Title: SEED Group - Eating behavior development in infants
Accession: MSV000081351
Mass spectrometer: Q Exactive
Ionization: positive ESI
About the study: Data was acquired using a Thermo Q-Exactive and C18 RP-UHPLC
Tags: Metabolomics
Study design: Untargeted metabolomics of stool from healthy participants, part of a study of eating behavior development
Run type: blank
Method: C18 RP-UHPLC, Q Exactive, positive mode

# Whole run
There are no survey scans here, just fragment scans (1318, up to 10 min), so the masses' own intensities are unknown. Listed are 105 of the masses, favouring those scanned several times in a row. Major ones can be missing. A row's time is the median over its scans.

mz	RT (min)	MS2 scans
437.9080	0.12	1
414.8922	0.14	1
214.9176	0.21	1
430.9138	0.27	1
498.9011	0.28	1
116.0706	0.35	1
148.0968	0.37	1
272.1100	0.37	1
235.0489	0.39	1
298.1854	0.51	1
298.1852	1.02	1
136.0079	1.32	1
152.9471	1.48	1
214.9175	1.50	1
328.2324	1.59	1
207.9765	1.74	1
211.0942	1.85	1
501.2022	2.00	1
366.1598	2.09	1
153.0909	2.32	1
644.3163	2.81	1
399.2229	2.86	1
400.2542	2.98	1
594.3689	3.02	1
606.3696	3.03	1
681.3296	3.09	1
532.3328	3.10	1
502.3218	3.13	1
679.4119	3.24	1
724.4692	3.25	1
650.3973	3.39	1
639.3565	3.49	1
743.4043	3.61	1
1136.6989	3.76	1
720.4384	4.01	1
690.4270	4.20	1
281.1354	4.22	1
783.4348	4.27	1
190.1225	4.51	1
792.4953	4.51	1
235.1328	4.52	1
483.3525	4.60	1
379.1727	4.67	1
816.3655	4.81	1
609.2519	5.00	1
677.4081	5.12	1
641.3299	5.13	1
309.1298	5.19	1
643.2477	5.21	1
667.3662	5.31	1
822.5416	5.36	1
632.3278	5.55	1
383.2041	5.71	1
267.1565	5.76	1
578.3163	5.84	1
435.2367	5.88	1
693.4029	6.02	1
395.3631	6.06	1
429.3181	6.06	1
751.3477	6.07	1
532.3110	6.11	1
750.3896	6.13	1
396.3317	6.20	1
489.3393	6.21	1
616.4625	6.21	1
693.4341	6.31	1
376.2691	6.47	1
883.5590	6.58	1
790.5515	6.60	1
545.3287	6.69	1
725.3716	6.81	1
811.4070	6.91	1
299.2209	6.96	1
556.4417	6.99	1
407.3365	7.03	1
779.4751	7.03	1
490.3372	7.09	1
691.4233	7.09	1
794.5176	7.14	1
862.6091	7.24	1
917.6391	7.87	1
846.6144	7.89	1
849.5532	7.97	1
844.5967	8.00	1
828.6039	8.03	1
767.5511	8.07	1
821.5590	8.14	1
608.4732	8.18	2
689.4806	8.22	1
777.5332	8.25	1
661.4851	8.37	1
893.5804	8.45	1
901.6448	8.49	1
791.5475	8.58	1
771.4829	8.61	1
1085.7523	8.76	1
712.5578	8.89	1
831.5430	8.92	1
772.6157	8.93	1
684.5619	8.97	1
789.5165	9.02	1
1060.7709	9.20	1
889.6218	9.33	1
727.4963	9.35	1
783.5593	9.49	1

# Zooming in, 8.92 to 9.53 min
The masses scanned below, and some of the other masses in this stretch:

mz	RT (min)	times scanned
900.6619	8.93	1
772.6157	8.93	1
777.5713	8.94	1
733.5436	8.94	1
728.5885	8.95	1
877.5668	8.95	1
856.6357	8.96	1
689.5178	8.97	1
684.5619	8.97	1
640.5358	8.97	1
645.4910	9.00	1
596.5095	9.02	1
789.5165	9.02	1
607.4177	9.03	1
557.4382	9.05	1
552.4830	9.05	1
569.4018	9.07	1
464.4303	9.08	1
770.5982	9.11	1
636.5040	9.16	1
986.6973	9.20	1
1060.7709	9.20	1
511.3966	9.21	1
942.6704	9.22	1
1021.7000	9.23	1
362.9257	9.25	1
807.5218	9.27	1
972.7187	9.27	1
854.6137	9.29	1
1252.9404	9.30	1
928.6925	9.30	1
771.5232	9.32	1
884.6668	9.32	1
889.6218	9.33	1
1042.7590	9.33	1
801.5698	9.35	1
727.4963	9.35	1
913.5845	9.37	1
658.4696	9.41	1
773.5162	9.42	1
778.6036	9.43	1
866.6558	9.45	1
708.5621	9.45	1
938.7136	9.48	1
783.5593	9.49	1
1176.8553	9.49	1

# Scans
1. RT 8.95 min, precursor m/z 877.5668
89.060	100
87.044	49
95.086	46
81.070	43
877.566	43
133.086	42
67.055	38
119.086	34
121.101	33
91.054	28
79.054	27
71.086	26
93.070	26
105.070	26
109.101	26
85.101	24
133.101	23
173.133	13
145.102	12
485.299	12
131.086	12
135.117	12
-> Ion C44H86KO14+, likely [M+K]+ of C44H86O14; structure open. Another ion of the same compound would help confirm this.
Assigned peaks:
  877.566 = C44H86KO14+ (precursor)
  173.133 = C13H17+
  145.102 = C11H13+
  135.117 = C10H15+
  131.086 = C10H11+
  121.101 = C9H13+
  119.086 = C9H11+
  109.101 = C8H13+
  105.070 = C8H9+
  95.086 = C7H11+
  93.070 = C7H9+
  91.054 = C7H7+
  89.060 = C4H9O2+
  87.044 = C4H7O2+
  85.101 = C6H13+
  81.070 = C6H9+
  79.054 = C6H7+
  71.086 = C5H11+
  67.055 = C5H7+

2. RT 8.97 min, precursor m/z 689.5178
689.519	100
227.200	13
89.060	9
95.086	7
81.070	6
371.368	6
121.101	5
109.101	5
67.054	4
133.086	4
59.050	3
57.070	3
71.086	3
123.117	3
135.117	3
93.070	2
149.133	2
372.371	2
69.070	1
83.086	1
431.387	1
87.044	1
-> [M+Na]+ of C36H74O10; a weak lead is CCCCCCCCCCCCOCC(C)OCC(C)OCC(C)OCC(C)OCC(C)OCC(C)OCCOCCOCCO or something close to it. Likely class: Organooxygen compounds. Another ion of the same compound would help confirm this.
Assigned peaks:
  689.519 = C36H74NaO10+ (precursor)
  371.368 = C27H47+
  227.200 = C14H27O2+
  149.133 = C11H17+
  135.117 = C10H15+
  123.117 = C9H15+
  121.101 = C9H13+
  109.101 = C8H13+
  95.086 = C7H11+
  93.070 = C7H9+
  87.044 = C4H7O2+
  83.086 = C6H11+
  81.070 = C6H9+
  71.086 = C5H11+
  69.070 = C5H9+
  67.054 = C5H7+
  59.050 = C3H7O+
  57.070 = C4H9+

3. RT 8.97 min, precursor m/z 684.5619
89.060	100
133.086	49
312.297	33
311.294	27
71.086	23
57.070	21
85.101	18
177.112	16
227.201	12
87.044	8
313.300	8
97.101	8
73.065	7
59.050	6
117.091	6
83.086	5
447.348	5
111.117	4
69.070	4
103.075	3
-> Elutes with scan 2, and the two masses fit one molecule, C36H74O10, as [M+Na]+ there and [M+NH4]+ here. That would make the ion C36H78NO10+.
Assigned peaks:
  311.294 = C20H39O2+
  227.201 = C14H27O2+
  117.091 = C6H13O2+
  97.101 = C7H13+
  87.044 = C4H7O2+
  85.101 = C6H13+
  83.086 = C6H11+
  73.065 = C4H9O+
  71.086 = C5H11+
  59.050 = C3H7O+
  57.070 = C4H9+

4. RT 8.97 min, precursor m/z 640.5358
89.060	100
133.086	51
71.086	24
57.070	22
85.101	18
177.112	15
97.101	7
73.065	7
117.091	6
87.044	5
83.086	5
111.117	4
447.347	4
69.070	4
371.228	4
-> [M+NH4]+ of C34H70O9; a weak lead is CCCCCCCCCCCCCCCCCCOCCOCCOCCOCCOCCOCCOCCOCCO or something close to it. Likely class: Organooxygen compounds.
Assigned peaks:
  117.091 = C6H13O2+
  111.117 = C8H15+
  97.101 = C7H13+
  87.044 = C4H7O2+
  85.101 = C6H13+
  83.086 = C6H11+
  73.065 = C4H9O+
  71.086 = C5H11+
  57.070 = C4H9+

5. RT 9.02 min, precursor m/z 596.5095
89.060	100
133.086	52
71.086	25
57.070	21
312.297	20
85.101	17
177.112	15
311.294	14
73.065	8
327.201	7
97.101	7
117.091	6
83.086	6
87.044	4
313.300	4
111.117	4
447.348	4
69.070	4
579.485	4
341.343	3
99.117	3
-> [M+NH4]+ of C32H66O8; a weak lead is CCCCCCCCCCCCCCCCCCOCCOCCOCCOCCOCCOCCOCCO or something close to it. Likely class: Organooxygen compounds.
Assigned peaks:
  327.201 = C14H31O8+
  311.294 = C20H39O2+
  117.091 = C6H13O2+
  111.117 = C8H15+
  97.101 = C7H13+
  87.044 = C4H7O2+
  85.101 = C6H13+
  83.086 = C6H11+
  73.065 = C4H9O+
  71.086 = C5H11+
  57.070 = C4H9+

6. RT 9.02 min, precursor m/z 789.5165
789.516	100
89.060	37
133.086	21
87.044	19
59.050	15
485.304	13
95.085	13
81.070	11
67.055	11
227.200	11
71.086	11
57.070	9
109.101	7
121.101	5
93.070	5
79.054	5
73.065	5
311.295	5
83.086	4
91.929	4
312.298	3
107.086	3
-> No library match. No formula scored well. Low-mass fragments fit 121.101 C9H13+, 109.101 C8H13+, 107.086 C8H11+, 95.085 C7H11+, 93.070 C7H9+, 89.060 C4H9O2+, 87.044 C4H7O2+, 83.086 C6H11+, 81.070 C6H9+, 79.054 C6H7+, 73.065 C4H9O+, 71.086 C5H11+, 67.055 C5H7+, 59.050 C3H7O+, 57.070 C4H9+. Commonly read as 89.060 (polyethylene glycol unit), though other structures fit.

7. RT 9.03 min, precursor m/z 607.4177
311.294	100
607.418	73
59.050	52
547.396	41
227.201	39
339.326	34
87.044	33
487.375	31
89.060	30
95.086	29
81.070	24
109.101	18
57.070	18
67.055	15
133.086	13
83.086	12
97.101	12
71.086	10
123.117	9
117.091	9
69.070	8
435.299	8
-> Ion C33H60NaO8+, likely [M+Na]+ of C33H60O8; structure open.
Assigned peaks:
  607.418 = C33H60NaO8+ (precursor)
  547.396 = C31H56NaO6+
  487.375 = C29H52NaO4+
  339.326 = C22H43O2+
  311.294 = C20H39O2+
  227.201 = C14H27O2+
  123.117 = C9H15+
  117.091 = C6H13O2+
  109.101 = C8H13+
  97.101 = C7H13+
  95.086 = C7H11+
  87.044 = C4H7O2+
  83.086 = C6H11+
  81.070 = C6H9+
  71.086 = C5H11+
  69.070 = C5H9+
  67.055 = C5H7+
  59.050 = C3H7O+
  57.070 = C4H9+

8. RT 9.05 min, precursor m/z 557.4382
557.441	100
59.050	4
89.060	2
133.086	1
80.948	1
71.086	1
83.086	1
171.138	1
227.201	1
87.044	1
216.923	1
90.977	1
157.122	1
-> [M+Na]+ of C30H62O7; a weak lead is CCCCCCCCCCCCCCCCCCOCCOCCOCCOCCOCCOCCO or something close to it. Likely class: Organooxygen compounds. Another ion of the same compound would help confirm this.
Assigned peaks:
  557.441 = C30H62NaO7+ (precursor)
  227.201 = C14H27O2+
  171.138 = C10H19O2+
  157.122 = C9H17O2+
  87.044 = C4H7O2+
  83.086 = C6H11+
  71.086 = C5H11+
  59.050 = C3H7O+

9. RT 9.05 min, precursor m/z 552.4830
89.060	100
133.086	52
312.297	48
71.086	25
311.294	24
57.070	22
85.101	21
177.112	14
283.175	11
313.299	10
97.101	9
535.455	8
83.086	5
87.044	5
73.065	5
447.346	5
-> Comes out with scan 8, and together they fit one molecule, C30H62O7, as [M+Na]+ there and [M+NH4]+ here. [M+NH4]+ of C30H62O7; a weak lead is CCCCCCCCCCCCCCCCCCOCCOCCOCCOCCOCCOCCO or something close to it. Likely class: Organooxygen compounds.
Assigned peaks:
  283.175 = C12H27O7+
  97.101 = C7H13+
  87.044 = C4H7O2+
  85.101 = C6H13+
  83.086 = C6H11+
  73.065 = C4H9O+
  71.086 = C5H11+
  57.070 = C4H9+

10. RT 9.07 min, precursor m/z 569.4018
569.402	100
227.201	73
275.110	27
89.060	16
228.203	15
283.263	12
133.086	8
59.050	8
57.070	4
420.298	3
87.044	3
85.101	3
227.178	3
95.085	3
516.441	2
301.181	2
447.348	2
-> Best ion formula, uncertain: C28H53N6O6+. This spectrum alone may not be enough to confirm it.
Assigned peaks:
  569.402 = C28H53N6O6+ (precursor)
  283.263 = C18H35O2+
  275.110 = C8H15N6O5+
  227.201 = C14H27O2+
  87.044 = C4H7O2+
  59.050 = C3H7O+
  57.070 = C4H9+

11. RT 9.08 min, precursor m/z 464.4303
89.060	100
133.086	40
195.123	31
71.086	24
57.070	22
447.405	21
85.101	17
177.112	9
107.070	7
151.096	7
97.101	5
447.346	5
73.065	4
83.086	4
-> [M+NH4]+ of C26H54O5; a weak lead is 2-[2-[2-(2-octadecoxyethoxy)ethoxy]ethoxy]ethanol, CCCCCCCCCCCCCCCCCCOCCOCCOCCOCCO or something close to it. Likely class: Organooxygen compounds.
Assigned peaks:
  447.405 = C26H55O5+
  195.123 = C8H19O5+
  151.096 = C6H15O4+
  107.070 = C4H11O3+
  97.101 = C7H13+
  85.101 = C6H13+
  71.086 = C5H11+
  57.070 = C4H9+

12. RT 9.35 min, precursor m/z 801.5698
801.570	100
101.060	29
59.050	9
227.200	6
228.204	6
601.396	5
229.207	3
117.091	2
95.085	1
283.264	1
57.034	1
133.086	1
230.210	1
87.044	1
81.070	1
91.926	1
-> [M+Na]+ of C42H82O12; a weak lead is CCCCCCCCCCCC(=O)OCCOCCOCCOCCOCCOCCOCCOCCOCCOC(=O)CCCCCCCCCCC or something close to it. Another ion of the same compound would help confirm this.
Assigned peaks:
  801.570 = C42H82NaO12+ (precursor)
  227.200 = C14H27O2+
  117.091 = C6H13O2+
  101.060 = C5H9O2+
  95.085 = C7H11+
  59.050 = C3H7O+

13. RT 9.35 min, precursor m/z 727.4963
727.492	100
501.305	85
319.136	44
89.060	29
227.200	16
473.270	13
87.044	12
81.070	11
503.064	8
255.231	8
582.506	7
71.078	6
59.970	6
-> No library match. No formula scored well. Low-mass fragments fit 89.060 C4H9O2+, 87.044 C4H7O2+, 81.070 C6H9+. Commonly read as 89.060 (polyethylene glycol unit), though other structures fit.

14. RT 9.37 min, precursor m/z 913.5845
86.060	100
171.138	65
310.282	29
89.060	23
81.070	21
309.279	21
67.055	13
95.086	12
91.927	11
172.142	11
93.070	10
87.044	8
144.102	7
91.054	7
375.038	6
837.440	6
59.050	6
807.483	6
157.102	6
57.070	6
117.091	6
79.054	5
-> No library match. No formula scored well. Low-mass fragments fit 171.138 C10H19O2+, 144.102 C7H14NO2+, 117.091 C6H13O2+, 95.086 C7H11+, 93.070 C7H9+, 91.054 C7H7+, 89.060 C4H9O2+, 87.044 C4H7O2+, 86.060 C4H8NO+, 81.070 C6H9+, 79.054 C6H7+, 67.055 C5H7+, 59.050 C3H7O+. Commonly read as 89.060 (polyethylene glycol unit), though other structures fit.

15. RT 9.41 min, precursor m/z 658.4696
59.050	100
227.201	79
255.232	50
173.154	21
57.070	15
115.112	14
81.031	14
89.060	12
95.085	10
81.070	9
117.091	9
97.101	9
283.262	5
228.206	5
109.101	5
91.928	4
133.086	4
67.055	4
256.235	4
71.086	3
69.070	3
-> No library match. Formula candidates: C39H64NO7+ 0.12. Low-mass fragments fit 173.154 C10H21O2+, 117.091 C6H13O2+, 115.112 C7H15O+, 97.101 C7H13+, 95.085 C7H11+, 89.060 C4H9O2+, 81.070 C6H9+, 59.050 C3H7O+, 57.070 C4H9+.

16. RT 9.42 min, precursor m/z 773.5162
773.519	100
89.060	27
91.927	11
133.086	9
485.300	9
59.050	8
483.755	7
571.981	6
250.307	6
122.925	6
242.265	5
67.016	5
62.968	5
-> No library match. No formula scored well. Low-mass fragments fit 89.060 C4H9O2+. Commonly read as 89.060 (polyethylene glycol unit), though other structures fit.

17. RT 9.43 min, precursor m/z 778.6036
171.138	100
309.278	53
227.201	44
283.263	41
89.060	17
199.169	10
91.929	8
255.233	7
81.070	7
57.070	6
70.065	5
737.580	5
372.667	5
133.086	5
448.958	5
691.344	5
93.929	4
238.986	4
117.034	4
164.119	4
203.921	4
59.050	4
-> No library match. No formula scored well. Low-mass fragments fit 171.138 C10H19O2+, 89.060 C4H9O2+, 81.070 C6H9+, 70.065 C4H8N+, 57.070 C4H9+. Commonly read as 89.060 (polyethylene glycol unit), though other structures fit.

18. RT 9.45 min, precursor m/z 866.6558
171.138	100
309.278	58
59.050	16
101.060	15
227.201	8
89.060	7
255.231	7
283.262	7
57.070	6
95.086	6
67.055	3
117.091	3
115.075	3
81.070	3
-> Best ion formula, uncertain: C46H92NO13+. Another ion of the same compound would help confirm this.
Assigned peaks:
  309.278 = C20H37O2+
  283.262 = C18H35O2+
  255.231 = C16H31O2+
  227.201 = C14H27O2+
  171.138 = C10H19O2+
  101.060 = C5H9O2+
  95.086 = C7H11+
  59.050 = C3H7O+
  57.070 = C4H9+

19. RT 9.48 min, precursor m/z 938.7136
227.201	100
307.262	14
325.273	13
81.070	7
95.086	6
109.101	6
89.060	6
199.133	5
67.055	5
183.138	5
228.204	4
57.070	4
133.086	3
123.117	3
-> Best ion formula, uncertain: C50H100NO14+. Another ion of the same compound would help confirm this.
Assigned peaks:
  325.273 = C20H37O3+
  307.262 = C20H35O2+
  227.201 = C14H27O2+
  199.133 = C11H19O3+
  183.138 = C11H19O2+
  109.101 = C8H13+
  95.086 = C7H11+
  81.070 = C6H9+
  67.055 = C5H7+

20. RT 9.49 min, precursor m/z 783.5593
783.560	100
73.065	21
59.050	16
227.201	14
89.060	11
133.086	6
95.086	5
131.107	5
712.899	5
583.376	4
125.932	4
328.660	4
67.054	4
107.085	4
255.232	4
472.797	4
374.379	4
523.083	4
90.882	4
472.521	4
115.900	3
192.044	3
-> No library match. No formula scored well. Low-mass fragments fit 131.107 C7H15O2+, 95.086 C7H11+, 89.060 C4H9O2+, 73.065 C4H9O+, 67.054 C5H7+, 59.050 C3H7O+. Commonly read as 89.060 (polyethylene glycol unit), though other structures fit.

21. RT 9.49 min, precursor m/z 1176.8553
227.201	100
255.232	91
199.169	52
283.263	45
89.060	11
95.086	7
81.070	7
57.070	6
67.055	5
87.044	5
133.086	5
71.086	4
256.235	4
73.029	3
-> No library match. No formula scored well. Low-mass fragments fit 95.086 C7H11+, 89.060 C4H9O2+, 81.070 C6H9+, 57.070 C4H9+.

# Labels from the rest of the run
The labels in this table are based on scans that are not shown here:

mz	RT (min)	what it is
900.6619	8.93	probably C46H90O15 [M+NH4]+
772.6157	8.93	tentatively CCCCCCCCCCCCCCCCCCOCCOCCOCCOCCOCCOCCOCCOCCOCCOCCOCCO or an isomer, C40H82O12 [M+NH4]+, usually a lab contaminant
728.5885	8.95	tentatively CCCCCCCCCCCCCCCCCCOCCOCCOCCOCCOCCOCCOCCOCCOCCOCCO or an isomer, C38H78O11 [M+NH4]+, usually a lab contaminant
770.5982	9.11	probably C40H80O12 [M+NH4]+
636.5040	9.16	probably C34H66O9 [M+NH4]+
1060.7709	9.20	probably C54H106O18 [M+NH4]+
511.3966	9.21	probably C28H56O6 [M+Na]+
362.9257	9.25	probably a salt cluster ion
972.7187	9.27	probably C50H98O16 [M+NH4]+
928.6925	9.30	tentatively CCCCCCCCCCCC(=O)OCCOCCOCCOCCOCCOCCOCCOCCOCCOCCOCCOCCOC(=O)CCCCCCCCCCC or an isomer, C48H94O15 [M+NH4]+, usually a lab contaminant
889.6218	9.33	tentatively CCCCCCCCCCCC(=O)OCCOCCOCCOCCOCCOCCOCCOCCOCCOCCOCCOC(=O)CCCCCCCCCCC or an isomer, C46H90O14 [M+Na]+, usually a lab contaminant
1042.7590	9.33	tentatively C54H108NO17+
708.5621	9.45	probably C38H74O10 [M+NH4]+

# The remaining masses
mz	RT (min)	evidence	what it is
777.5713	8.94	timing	probably [M+Na]+ of the molecule that gives 772.6157 (C40H82O12), usually a lab contaminant
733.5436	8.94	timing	probably [M+Na]+ of the molecule that gives 728.5885 (C38H78O11), usually a lab contaminant
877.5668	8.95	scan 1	probably C44H86O14 [M+K]+
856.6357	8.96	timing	probably [M+NH4]+ of the molecule that gives 877.5668 (C44H86O14)
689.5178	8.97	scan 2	tentatively CCCCCCCCCCCCOCC(C)OCC(C)OCC(C)OCC(C)OCC(C)OCC(C)OCCOCCOCCO or an isomer, C36H74O10 [M+Na]+, usually a lab contaminant
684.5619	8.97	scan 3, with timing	probably [M+NH4]+ of the molecule that gives 689.5178 (C36H74O10), usually a lab contaminant
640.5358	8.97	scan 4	tentatively CCCCCCCCCCCCCCCCCCOCCOCCOCCOCCOCCOCCOCCOCCO or an isomer, C34H70O9 [M+NH4]+, usually a lab contaminant
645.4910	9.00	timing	probably [M+Na]+ of the molecule that gives 640.5358 (tentatively CCCCCCCCCCCCCCCCCCOCCOCCOCCOCCOCCOCCOCCOCCO or an isomer), usually a lab contaminant
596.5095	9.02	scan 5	tentatively CCCCCCCCCCCCCCCCCCOCCOCCOCCOCCOCCOCCOCCO or an isomer, C32H66O8 [M+NH4]+, usually a lab contaminant
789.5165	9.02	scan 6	not assigned
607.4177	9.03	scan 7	probably C33H60O8 [M+Na]+
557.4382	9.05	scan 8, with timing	probably [M+Na]+ of the molecule that gives 552.4830 (tentatively CCCCCCCCCCCCCCCCCCOCCOCCOCCOCCOCCOCCO or an isomer), usually a lab contaminant
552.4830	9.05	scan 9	tentatively CCCCCCCCCCCCCCCCCCOCCOCCOCCOCCOCCOCCO or an isomer, C30H62O7 [M+NH4]+, usually a lab contaminant
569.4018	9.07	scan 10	tentatively C28H53N6O6+
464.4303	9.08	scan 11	tentatively 2-[2-[2-(2-octadecoxyethoxy)ethoxy]ethoxy]ethanol or an isomer, C26H54O5 [M+NH4]+, usually a lab contaminant
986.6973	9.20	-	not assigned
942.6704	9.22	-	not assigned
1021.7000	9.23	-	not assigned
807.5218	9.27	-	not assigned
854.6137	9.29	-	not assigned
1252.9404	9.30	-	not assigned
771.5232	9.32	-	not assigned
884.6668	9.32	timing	probably [M+NH4]+ of the molecule that gives 889.6218 (C46H90O14), usually a lab contaminant
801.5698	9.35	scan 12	tentatively CCCCCCCCCCCC(=O)OCCOCCOCCOCCOCCOCCOCCOCCOCCOC(=O)CCCCCCCCCCC or an isomer, C42H82O12 [M+Na]+, usually a lab contaminant
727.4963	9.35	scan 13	not assigned
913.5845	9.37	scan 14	not assigned
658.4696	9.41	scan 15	not assigned
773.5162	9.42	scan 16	not assigned
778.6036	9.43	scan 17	not assigned
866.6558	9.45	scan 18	tentatively C46H92NO13+
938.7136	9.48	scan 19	tentatively C50H100NO14+
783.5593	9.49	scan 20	not assigned
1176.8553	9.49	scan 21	not assigned

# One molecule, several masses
- At 8.93 min, 2 masses probably come from one molecule, tentatively CCCCCCCCCCCCCCCCCCOCCOCCOCCOCCOCCOCCOCCOCCOCCOCCOCCO or an isomer (C40H82O12), usually a lab contaminant: 772.6157 [M+NH4]+ and 777.5713 [M+Na]+.
- At 8.95 min, 2 masses probably come from one molecule, tentatively CCCCCCCCCCCCCCCCCCOCCOCCOCCOCCOCCOCCOCCOCCOCCOCCO or an isomer (C38H78O11), usually a lab contaminant: 728.5885 [M+NH4]+ and 733.5436 [M+Na]+.
- At 8.95 min, 2 masses probably come from one molecule, C44H86O14: 877.5668 [M+K]+ and 856.6357 [M+NH4]+.
- At 8.97 min, 2 masses probably come from one molecule, tentatively CCCCCCCCCCCCOCC(C)OCC(C)OCC(C)OCC(C)OCC(C)OCC(C)OCCOCCOCCO or an isomer (C36H74O10), usually a lab contaminant: 689.5178 [M+Na]+ and 684.5619 [M+NH4]+.
- At 8.97 min, 2 masses probably come from one molecule, tentatively CCCCCCCCCCCCCCCCCCOCCOCCOCCOCCOCCOCCOCCOCCO or an isomer (C34H70O9), usually a lab contaminant: 640.5358 [M+NH4]+ and 645.4910 [M+Na]+.
- At 9.05 min, 2 masses probably come from one molecule, tentatively CCCCCCCCCCCCCCCCCCOCCOCCOCCOCCOCCOCCO or an isomer (C30H62O7), usually a lab contaminant: 552.4830 [M+NH4]+ and 557.4382 [M+Na]+.
- At 9.33 min, 2 masses probably come from one molecule, tentatively CCCCCCCCCCCC(=O)OCCOCCOCCOCCOCCOCCOCCOCCOCCOCCOCCOC(=O)CCCCCCCCCCC or an isomer (C46H90O14), usually a lab contaminant: 889.6218 [M+Na]+ and 884.6668 [M+NH4]+.